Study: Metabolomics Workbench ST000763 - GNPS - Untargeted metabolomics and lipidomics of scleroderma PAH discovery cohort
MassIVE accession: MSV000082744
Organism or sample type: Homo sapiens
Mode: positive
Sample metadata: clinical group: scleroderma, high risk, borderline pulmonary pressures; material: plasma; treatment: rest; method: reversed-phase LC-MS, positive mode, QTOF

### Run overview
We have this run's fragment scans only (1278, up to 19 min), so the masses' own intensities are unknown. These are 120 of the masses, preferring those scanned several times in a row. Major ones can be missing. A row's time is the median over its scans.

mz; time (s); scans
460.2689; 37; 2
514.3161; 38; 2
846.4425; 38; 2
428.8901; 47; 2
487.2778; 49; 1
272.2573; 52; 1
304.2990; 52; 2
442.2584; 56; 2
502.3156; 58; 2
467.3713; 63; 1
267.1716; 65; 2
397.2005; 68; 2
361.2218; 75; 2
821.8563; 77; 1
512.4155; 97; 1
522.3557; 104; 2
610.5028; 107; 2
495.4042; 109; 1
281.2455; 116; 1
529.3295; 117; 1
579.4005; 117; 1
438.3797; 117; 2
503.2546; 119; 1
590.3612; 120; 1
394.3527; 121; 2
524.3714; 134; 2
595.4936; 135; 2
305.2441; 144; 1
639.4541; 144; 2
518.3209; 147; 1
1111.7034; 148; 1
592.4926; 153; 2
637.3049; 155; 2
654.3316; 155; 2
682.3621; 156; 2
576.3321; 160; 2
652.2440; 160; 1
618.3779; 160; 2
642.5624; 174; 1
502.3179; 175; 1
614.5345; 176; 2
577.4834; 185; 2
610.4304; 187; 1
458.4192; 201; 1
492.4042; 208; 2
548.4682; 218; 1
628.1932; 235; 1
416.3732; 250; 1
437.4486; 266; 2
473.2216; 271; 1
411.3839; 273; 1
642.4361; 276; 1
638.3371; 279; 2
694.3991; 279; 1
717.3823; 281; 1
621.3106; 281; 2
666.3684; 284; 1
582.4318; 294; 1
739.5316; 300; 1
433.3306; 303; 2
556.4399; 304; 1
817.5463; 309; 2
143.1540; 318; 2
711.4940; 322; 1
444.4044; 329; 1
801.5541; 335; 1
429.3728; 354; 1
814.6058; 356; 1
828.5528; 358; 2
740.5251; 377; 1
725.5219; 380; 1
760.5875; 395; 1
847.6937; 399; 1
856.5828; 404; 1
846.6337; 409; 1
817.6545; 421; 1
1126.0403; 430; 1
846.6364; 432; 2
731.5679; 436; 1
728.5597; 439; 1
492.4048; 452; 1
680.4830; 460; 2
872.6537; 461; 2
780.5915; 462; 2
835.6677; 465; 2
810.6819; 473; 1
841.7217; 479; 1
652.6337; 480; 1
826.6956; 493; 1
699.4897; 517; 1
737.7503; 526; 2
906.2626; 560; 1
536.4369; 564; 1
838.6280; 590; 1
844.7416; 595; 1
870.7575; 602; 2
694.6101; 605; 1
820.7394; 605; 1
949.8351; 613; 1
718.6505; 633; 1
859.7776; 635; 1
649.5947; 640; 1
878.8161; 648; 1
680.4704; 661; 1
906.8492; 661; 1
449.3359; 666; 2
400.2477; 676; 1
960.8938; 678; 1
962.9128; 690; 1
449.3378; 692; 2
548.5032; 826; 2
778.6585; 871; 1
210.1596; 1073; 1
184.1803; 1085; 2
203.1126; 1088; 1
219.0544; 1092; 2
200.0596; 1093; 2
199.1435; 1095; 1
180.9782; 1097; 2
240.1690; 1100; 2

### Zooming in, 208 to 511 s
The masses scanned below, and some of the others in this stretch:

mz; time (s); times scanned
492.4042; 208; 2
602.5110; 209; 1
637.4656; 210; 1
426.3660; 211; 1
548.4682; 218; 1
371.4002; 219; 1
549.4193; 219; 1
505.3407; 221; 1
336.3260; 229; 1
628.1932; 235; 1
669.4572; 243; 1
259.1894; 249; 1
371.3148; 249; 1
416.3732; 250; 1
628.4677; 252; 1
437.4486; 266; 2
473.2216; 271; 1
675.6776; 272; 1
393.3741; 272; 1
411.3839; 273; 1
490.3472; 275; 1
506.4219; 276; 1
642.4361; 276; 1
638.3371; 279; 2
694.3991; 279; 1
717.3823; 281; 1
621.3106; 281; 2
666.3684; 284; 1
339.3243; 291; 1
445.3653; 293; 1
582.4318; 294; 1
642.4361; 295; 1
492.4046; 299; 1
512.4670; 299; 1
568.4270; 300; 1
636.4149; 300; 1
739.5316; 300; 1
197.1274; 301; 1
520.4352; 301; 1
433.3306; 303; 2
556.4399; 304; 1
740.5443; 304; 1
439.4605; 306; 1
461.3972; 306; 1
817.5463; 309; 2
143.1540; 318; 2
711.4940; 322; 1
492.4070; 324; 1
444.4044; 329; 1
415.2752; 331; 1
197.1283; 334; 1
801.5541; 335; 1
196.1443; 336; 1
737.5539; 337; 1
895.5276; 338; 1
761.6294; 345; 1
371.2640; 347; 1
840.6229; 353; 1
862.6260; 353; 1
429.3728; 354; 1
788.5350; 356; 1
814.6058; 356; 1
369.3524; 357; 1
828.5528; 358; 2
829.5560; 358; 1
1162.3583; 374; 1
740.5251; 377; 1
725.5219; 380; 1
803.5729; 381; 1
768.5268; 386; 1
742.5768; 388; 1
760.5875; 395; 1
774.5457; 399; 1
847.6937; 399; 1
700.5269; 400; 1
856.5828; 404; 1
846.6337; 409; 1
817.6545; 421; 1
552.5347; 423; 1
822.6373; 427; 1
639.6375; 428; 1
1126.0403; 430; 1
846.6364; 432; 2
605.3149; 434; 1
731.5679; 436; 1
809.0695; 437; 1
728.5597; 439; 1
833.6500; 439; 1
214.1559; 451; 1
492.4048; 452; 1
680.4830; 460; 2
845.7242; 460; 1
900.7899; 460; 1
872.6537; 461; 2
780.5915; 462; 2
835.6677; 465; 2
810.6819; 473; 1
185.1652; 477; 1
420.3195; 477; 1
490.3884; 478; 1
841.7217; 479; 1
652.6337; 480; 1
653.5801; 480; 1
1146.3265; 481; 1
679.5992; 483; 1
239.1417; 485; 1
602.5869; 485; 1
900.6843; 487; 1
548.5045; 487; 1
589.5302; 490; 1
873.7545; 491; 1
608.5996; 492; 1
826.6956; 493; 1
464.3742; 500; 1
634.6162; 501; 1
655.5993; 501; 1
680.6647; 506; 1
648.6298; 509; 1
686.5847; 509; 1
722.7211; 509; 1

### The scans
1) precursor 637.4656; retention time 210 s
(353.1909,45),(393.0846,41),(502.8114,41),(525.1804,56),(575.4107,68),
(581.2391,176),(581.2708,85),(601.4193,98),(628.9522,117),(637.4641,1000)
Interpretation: Unassigned.

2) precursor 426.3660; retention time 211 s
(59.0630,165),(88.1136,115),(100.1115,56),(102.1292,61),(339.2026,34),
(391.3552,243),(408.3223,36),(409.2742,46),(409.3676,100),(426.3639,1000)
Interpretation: Fragments with one fitting formula: 100.1115 C6H14N+.

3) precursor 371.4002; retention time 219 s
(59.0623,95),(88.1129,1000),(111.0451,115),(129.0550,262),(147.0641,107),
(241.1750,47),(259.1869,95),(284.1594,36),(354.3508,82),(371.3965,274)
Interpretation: Fragments with one fitting formula: 129.0550 C6H9O3+, 88.1129 C5H14N+.

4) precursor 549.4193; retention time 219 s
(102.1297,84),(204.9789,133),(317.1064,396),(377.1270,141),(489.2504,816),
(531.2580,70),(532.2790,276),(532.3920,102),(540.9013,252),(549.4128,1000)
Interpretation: Mass differences fit NH3 to 532.3920.

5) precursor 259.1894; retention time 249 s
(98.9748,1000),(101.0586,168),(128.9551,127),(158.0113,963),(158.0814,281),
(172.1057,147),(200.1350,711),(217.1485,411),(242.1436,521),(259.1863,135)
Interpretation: Unassigned.

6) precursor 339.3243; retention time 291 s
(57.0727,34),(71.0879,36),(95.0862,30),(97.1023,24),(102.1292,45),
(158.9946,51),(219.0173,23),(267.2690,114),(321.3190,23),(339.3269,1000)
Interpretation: Fragments with one fitting formula: 95.0862 C7H11+.

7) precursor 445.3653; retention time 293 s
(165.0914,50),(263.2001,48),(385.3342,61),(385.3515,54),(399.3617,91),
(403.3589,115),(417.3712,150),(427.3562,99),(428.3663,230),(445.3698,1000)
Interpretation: Tentative composition C29H49O3+. This scan alone may not settle the call.
Annotated peaks:
165.0914: C10H13O2+
263.2001: C17H27O2+
399.3617: C28H47O+ (loss of CH2O2)
403.3589: C27H47O2+ (loss of C2H2O)
417.3712: C28H49O2+ (loss of CO)
427.3562: C29H47O2+ (loss of H2O)
428.3663: C29H48O2+•
445.3698: C29H49O3+ (precursor)

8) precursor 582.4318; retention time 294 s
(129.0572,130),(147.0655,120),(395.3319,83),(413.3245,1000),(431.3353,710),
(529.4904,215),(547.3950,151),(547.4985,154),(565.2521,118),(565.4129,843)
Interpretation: Mass differences fit H2O + NH3 to 547.3950.

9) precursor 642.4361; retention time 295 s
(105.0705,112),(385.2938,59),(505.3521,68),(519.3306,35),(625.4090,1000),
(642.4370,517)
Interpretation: Tentative composition C38H60NO7+.
Annotated peaks:
105.0705: C8H9+
385.2938: C22H41O5+
505.3521: C30H49O6+
625.4090: C38H57O7+ (loss of NH3)
642.4370: C38H60NO7+ (precursor)
Chance of each structure for C38H56O7 [M+NH4]+:
CCCCCCCCCCCCCCCC(=O)OCC(O)C1OC(c2ccc(C)cc2)OC2COC(c3ccc(C)cc3)OC21 (in silico) 0.10
something else 0.90

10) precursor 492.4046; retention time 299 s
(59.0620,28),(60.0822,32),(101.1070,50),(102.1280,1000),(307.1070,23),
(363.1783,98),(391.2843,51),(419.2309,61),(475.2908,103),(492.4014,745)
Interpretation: Fragments with one fitting formula: 102.1280 C6H16N+. Formula candidates: C30H54NO4+, score 0.22.

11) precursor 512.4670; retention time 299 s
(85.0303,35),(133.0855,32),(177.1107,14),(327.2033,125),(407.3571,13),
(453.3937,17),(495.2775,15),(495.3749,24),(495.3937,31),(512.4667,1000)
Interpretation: Tentative composition C31H62NO4+.

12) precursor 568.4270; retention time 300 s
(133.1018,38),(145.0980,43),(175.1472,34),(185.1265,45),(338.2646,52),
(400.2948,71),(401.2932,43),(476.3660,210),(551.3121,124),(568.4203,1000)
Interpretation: Fragments with one fitting formula: 133.1018 C10H13+.

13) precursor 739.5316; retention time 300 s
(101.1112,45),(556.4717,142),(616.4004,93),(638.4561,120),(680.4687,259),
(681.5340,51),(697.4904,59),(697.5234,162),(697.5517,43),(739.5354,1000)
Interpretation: Tentative composition C39H77N2NaO7P+. This scan alone may not settle the call.

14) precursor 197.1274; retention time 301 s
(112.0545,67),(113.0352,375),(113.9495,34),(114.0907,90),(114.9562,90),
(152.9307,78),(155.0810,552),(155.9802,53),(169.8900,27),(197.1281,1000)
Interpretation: Tentative composition C10H17N2O2+.
Annotated peaks:
113.0352: C4H5N2O2+ (loss of C6H12)
114.0907: C6H12NO+ (loss of C4H5NO)
155.0810: C7H11N2O2+ (loss of C3H6)
197.1281: C10H17N2O2+ (precursor)

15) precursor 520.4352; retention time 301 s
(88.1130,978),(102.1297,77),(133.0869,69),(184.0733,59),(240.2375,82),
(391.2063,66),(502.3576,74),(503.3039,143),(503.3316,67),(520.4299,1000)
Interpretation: Fragments with one fitting formula: 133.0869 C6H13O3+, 88.1130 C5H14N+. Formula candidates: C32H58NO4+, score 0.17.

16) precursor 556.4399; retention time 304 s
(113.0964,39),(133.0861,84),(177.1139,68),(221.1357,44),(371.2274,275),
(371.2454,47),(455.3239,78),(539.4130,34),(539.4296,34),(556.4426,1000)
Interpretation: [M+NH4]+ of C28H58O9; a weak lead is Octaethylene glycol monododecyl ether, CCCCCCCCCCCCOCCOCCOCCOCCOCCOCCOCCOCCO or something close to it. Class: Organooxygen compounds.
Annotated peaks:
113.0964: C7H13O+
133.0861: C6H13O3+
371.2274: C16H35O9+
455.3239: C22H47O9+
539.4130: C28H59O9+ (loss of NH3)
556.4426: C28H62NO9+ (precursor)
Chance of each structure for C28H58O9 [M+NH4]+:
Octaethylene glycol monododecyl ether, CCCCCCCCCCCCOCCOCCOCCOCCOCCOCCOCCOCCO 0.40
something else 0.60

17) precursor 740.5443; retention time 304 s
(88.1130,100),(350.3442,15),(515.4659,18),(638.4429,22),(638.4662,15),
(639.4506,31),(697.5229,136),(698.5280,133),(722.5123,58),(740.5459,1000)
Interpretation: Tentative composition C38H79NO10P+. This ion alone may not settle the call.
Annotated peaks:
88.1130: C5H14N+
515.4659: C31H63O5+
638.4429: C32H65NO9P+
638.4662: C37H67O6P+•
740.5459: C38H79NO10P+ (precursor)

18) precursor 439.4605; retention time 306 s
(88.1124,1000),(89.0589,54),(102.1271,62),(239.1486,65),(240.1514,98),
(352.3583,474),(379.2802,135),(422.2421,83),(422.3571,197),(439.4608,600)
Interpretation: Ion C28H59N2O+, likely [M]+ of C28H59N2O; structure open.
Annotated peaks:
88.1124: C5H14N+
102.1271: C6H16N+
352.3583: C23H46NO+ (loss of C5H13N)
439.4608: C28H59N2O+ (precursor)
Chance of each structure for C28H59N2O [M]+:
CCCCCCCCCCCCCCCCCCCCCC(=O)NC[N+](C)(C)CCC (in silico) 0.14
something else 0.86

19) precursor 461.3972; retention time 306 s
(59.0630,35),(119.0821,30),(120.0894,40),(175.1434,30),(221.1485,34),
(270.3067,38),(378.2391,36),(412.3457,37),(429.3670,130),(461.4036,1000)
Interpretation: Formula candidates: C25H53N2O5+, score 0.09.

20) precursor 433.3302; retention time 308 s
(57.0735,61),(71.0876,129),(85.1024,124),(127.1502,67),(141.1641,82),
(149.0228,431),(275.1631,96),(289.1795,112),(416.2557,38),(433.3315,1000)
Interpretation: Ion C27H45O4+, likely [M+H]+ of C27H44O4; structure open. Class: Benzene and substituted derivatives. This scan alone may not settle the call.
Annotated peaks:
141.1641: C10H21+
149.0228: C8H5O3+
275.1631: C17H23O3+
289.1795: C18H25O3+
433.3315: C27H45O4+ (precursor)
Chance of each structure for C27H44O4 [M+H]+:
2-O-decyl 1-O-nonyl benzene-1,2-dicarboxylate, CCCCCCCCCCOC(=O)c1ccccc1C(=O)OCCCCCCCCC 0.13
something else 0.87

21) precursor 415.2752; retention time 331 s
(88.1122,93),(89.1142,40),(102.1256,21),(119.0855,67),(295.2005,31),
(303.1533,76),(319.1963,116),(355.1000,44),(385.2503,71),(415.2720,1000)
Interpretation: Fragments with one fitting formula: 119.0855 C9H11+, 88.1122 C5H14N+.

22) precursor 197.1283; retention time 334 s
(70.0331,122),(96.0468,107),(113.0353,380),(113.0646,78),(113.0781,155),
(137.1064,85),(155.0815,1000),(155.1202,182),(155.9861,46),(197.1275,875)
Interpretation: Ion C10H17N2O2+, likely [M+H]+ of C10H16N2O2; structure open. This scan alone may not settle the call.
Annotated peaks:
113.0353: C4H5N2O2+ (loss of C6H12)
137.1064: C8H13N2+ (loss of C2H4O2)
155.0815: C7H11N2O2+ (loss of C3H6)
197.1275: C10H17N2O2+ (precursor)

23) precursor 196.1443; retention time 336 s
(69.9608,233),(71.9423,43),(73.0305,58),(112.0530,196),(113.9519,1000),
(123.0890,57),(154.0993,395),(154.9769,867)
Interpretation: Tentative composition C10H18N3O+. This ion alone may not settle the call. Some main peaks are unassigned, so the spectrum may be mixed.

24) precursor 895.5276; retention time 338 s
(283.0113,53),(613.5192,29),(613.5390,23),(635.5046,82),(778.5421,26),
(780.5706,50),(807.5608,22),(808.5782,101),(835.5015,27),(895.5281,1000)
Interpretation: Tentative composition C46H81NaO13P+. This ion alone may not settle the call.

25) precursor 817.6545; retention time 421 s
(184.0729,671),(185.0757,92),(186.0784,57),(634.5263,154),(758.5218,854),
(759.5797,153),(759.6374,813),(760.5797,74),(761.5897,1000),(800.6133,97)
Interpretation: A weak lead: PC 38:1, C46H90NO8P, [M+H]+. The selected precursor is its M+1 isotope peak.

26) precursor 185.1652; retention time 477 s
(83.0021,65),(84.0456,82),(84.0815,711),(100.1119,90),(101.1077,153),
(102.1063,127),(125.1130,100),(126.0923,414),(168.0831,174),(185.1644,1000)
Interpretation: Tentative composition C10H21N2O+. The call may need more than this one scan.
Annotated peaks:
84.0815: C5H10N+
100.1119: C6H14N+ (loss of C4H7NO)
101.1077: C5H13N2+ (loss of C5H8O)
126.0923: C7H12NO+ (loss of C3H9N)
185.1644: C10H21N2O+ (precursor)

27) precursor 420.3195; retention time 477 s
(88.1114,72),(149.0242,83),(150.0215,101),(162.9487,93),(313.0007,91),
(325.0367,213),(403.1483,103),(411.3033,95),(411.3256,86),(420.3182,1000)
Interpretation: Fragments with one fitting formula: 88.1114 C5H14N+.

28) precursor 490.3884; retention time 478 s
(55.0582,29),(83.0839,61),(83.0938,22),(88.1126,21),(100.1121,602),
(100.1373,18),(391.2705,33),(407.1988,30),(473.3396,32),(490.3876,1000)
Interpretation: Composition C30H52NO4+; not identified further. This scan alone may not settle the call.
Annotated peaks:
100.1121: C6H14N+
490.3876: C30H52NO4+ (precursor)

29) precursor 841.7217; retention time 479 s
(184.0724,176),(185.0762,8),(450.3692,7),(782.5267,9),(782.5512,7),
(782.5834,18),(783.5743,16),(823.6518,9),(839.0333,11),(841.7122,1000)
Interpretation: Likely the lipid SM 44:2;O2 (C49H97N2O6P, [M+H]+). This scan alone may not settle the call.
Annotated peaks:
184.0724: C5H15NO4P+
450.3692: C24H53NO4P+
841.7122: C49H98N2O6P+ (precursor)

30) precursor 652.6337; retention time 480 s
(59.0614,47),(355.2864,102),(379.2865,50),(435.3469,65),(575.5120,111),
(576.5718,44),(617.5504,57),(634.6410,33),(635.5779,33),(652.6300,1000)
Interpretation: Not annotated.

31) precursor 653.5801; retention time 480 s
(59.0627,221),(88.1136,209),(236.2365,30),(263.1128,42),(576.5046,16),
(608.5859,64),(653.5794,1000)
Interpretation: Tentative composition C39H77N2O5+. This scan alone may not settle the call.

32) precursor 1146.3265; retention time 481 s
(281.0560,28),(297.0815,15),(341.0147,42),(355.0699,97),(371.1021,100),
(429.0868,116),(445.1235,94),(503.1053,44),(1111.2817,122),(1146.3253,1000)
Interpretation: Likely siloxane background ion.

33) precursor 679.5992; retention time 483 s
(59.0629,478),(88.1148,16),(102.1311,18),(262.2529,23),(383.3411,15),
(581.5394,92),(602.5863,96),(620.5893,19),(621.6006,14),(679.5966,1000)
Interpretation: Tentative composition C41H79N2O5+. This ion alone may not settle the call.

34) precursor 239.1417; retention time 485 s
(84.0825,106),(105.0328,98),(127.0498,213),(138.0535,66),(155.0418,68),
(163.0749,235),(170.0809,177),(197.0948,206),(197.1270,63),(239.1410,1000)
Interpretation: Mass differences fit C3H6 to 197.0948.

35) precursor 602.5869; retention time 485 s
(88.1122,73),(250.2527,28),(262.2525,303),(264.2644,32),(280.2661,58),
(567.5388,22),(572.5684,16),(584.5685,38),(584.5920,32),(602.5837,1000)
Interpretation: A weak lead: Cer 40:2;O2, C40H77NO3, [M+H-H2O]+. This scan alone may not settle the call.
Annotated peaks:
88.1122: C5H14N+
250.2527: C17H32N+
262.2525: C18H32N+
602.5837: C40H76NO2+ (precursor)

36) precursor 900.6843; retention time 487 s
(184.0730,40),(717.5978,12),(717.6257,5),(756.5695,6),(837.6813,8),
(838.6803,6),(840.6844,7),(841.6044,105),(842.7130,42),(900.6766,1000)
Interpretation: Ion C52H96NNaO7P+, likely [M+Na]+ of C52H96NO7P; structure open. Class: Glycerophospholipids. This scan alone may not settle the call.
Annotated peaks:
756.5695: C44H80NNaO5P+
838.6803: C51H94NNaO4P+ (loss of CH2O3)
841.6044: C49H87NaO7P+ (loss of C3H9N)
900.6766: C52H96NNaO7P+ (precursor)

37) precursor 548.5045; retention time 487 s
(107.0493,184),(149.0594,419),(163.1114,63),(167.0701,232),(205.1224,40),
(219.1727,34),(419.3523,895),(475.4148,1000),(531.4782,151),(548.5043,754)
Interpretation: [M+NH4]+ of C35H62O3; probably Irganox 1076, CCCCCCCCCCCCCCCCCCOC(=O)CCc1cc(C(C)(C)C)c(O)c(C(C)(C)C)c1 or a near isomer.
Annotated peaks:
107.0493: C7H7O+
149.0594: C9H9O2+
163.1114: C11H15O+
167.0701: C9H11O3+
419.3523: C27H47O3+
475.4148: C31H55O3+ (loss of C4H11N)
531.4782: C35H63O3+ (loss of NH3)
548.5043: C35H66NO3+ (precursor)
Chance of each structure for C35H62O3 [M+NH4]+:
Irganox 1076, CCCCCCCCCCCCCCCCCCOC(=O)CCc1cc(C(C)(C)C)c(O)c(C(C)(C)C)c1 0.39
octadecyl 3-(2,3-ditert-butyl-4-hydroxyphenyl)propanoate, CCCCCCCCCCCCCCCCCCOC(=O)CCc1ccc(O)c(C(C)(C)C)c1C(C)(C)C 0.03
something else 0.58

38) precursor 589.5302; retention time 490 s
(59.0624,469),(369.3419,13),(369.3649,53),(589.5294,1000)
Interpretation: Composition C37H69N2O3+; not identified further. This ion alone may not settle the call.

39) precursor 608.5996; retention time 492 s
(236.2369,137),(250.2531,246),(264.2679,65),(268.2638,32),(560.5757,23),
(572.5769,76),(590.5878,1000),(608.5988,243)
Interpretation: A weak lead: Cer 39:1;O2, C39H77NO3, [M+H]+.
Annotated peaks:
236.2369: C16H30N+
250.2531: C17H32N+
264.2679: C18H34N+
572.5769: C39H74NO+ (loss of 2 H2O)
590.5878: C39H76NO2+ (loss of H2O)
608.5988: C39H78NO3+ (precursor)

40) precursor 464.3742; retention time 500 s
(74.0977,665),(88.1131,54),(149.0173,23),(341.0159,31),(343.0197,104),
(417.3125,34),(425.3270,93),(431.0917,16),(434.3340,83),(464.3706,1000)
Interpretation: Tentative composition C28H50NO4+. This scan alone may not settle the call.

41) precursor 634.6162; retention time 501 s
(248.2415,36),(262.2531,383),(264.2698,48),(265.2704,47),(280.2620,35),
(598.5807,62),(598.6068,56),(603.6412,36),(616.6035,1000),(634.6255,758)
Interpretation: Mass differences fit H2O to 616.6035. Formula candidates: C41H80NO3+, score 0.89. The first would be C41H79NO3 as [M+H]+. Assuming C41H80NO3+: fragments: 616.6035 C41H78NO2+, 264.2698 C18H34N+, 262.2531 C18H32N+.

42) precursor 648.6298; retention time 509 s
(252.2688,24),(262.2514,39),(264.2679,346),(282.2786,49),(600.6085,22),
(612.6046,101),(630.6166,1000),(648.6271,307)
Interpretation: Cer 18:1;O2/24:1, C42H81NO3, [M+H]+; ceramide by its class-specific fragments.
Annotated peaks:
264.2679: C18H34N+
282.2786: C18H36NO+
612.6046: C42H78NO+ (loss of 2 H2O)
630.6166: C42H80NO2+ (loss of H2O)
648.6271: C42H82NO3+ (precursor)

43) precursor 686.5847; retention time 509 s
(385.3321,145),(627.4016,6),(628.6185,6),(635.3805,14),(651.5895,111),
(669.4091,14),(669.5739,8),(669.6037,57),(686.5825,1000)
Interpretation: Comes out with scan 42, and the two masses fit one molecule, C42H81NO3, as [M+H]+ there and [M+K]+ here. That would make the ion C42H81KNO3+.

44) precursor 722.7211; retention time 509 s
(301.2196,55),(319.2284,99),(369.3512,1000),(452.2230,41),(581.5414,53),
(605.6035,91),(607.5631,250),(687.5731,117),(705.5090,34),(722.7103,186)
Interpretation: Formula candidates: C50H92NO+, score 0.26.

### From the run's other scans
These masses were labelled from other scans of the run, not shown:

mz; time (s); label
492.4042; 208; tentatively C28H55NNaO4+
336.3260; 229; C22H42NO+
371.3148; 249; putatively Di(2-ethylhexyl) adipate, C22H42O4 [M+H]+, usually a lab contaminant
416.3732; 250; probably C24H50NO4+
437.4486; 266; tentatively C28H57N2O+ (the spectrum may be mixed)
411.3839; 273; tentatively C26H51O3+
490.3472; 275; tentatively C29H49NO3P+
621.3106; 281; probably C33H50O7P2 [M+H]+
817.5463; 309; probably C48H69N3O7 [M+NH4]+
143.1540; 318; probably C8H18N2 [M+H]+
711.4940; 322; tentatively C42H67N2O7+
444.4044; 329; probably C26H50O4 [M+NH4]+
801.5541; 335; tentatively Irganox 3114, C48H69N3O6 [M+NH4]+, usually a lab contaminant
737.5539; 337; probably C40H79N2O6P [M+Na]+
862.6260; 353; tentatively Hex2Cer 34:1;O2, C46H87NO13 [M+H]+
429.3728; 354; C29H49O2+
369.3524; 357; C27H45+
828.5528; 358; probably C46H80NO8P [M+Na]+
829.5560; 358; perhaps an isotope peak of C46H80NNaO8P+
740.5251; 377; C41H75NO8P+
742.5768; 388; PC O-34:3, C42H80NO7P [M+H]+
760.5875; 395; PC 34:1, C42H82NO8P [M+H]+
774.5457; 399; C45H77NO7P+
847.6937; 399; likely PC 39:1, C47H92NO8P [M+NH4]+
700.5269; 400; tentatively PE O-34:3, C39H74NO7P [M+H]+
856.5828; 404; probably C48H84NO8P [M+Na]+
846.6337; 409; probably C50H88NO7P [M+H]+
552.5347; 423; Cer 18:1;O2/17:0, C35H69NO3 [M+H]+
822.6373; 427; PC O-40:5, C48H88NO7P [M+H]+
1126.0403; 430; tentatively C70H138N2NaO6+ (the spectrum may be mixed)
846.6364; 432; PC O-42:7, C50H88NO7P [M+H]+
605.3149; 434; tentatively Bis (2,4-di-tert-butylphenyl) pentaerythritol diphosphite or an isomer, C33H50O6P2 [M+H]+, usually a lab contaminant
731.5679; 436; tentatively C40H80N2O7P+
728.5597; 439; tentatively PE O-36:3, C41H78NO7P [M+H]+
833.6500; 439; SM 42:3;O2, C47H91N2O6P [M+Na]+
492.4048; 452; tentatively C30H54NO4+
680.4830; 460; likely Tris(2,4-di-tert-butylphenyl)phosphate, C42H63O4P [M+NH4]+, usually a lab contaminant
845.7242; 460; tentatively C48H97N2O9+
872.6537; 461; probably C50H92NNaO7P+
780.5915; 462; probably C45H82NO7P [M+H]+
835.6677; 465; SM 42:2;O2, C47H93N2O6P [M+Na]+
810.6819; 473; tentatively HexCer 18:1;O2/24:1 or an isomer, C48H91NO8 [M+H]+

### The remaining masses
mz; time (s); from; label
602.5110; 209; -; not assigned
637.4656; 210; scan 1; not assigned
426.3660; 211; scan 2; not assigned
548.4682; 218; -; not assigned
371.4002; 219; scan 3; not assigned
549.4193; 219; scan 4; not assigned
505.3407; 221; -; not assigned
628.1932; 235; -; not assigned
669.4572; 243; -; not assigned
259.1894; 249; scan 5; not assigned
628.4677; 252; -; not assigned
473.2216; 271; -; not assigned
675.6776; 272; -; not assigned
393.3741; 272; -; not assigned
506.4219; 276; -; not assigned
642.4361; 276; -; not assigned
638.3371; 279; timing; probably [M+NH4]+ of the molecule that gives 621.3106 (C33H50O7P2)
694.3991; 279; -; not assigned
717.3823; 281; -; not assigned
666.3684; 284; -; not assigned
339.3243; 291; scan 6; not assigned
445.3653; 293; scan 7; tentatively C29H49O3+
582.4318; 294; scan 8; not assigned
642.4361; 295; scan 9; tentatively C38H60NO7+
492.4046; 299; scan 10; not assigned
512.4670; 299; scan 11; tentatively C31H62NO4+
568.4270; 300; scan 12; not assigned
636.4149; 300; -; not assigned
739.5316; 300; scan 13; tentatively C39H77N2NaO7P+
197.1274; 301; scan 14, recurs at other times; tentatively C10H17N2O2+ (perhaps background, or a peak's tail)
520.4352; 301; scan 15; not assigned
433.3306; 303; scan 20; probably C27H44O4 [M+H]+
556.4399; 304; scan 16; tentatively Octaethylene glycol monododecyl ether or an isomer, C28H58O9 [M+NH4]+, usually a lab contaminant
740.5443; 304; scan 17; tentatively C38H79NO10P+
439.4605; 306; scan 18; probably C28H59N2O [M]+
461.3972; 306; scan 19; not assigned
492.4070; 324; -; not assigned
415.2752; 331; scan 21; not assigned
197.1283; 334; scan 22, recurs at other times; probably C10H16N2O2 [M+H]+ (perhaps background, or a peak's tail)
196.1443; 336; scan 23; tentatively C10H18N3O+ (the spectrum may be mixed)
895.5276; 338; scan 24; tentatively C46H81NaO13P+
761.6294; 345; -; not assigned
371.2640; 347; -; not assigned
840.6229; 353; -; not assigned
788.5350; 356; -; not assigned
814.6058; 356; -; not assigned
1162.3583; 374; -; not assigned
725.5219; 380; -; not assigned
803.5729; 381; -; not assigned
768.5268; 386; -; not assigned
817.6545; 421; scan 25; perhaps an isotope peak of C46H91NO8P+
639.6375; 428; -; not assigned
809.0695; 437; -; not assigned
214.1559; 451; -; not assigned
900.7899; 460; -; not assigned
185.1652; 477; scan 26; tentatively C10H21N2O+
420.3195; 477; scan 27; not assigned
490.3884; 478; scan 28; probably C30H52NO4+
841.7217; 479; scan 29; likely SM 44:2;O2, C49H97N2O6P [M+H]+
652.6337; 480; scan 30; not assigned
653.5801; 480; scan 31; tentatively C39H77N2O5+
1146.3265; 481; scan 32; probably a siloxane background ion
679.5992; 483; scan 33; tentatively C41H79N2O5+
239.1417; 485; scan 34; not assigned
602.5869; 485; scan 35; tentatively Cer 40:2;O2, C40H77NO3 [M+H-H2O]+
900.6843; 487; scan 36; probably C52H96NO7P [M+Na]+
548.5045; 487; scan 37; likely Irganox 1076 or an isomer, C35H62O3 [M+NH4]+, usually a lab contaminant
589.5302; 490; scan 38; probably C37H69N2O3+
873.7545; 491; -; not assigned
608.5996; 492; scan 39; tentatively Cer 39:1;O2, C39H77NO3 [M+H]+
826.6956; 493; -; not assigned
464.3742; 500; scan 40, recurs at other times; tentatively C28H50NO4+ (perhaps background, or a peak's tail)
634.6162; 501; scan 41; not assigned
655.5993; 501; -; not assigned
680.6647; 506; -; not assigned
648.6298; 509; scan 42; Cer 18:1;O2/24:1, C42H81NO3 [M+H]+
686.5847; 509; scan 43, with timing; probably [M+K]+ of the molecule that gives 648.6298 (Cer 18:1;O2/24:1)
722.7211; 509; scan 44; not assigned

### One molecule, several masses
- At 281 s, 2 masses probably come from one molecule, C33H50O7P2: 621.3106 [M+H]+ and 638.3371 [M+NH4]+.
- At 509 s, 2 masses probably come from one molecule, Cer 18:1;O2/24:1 (C42H81NO3): 648.6298 [M+H]+ and 686.5847 [M+K]+.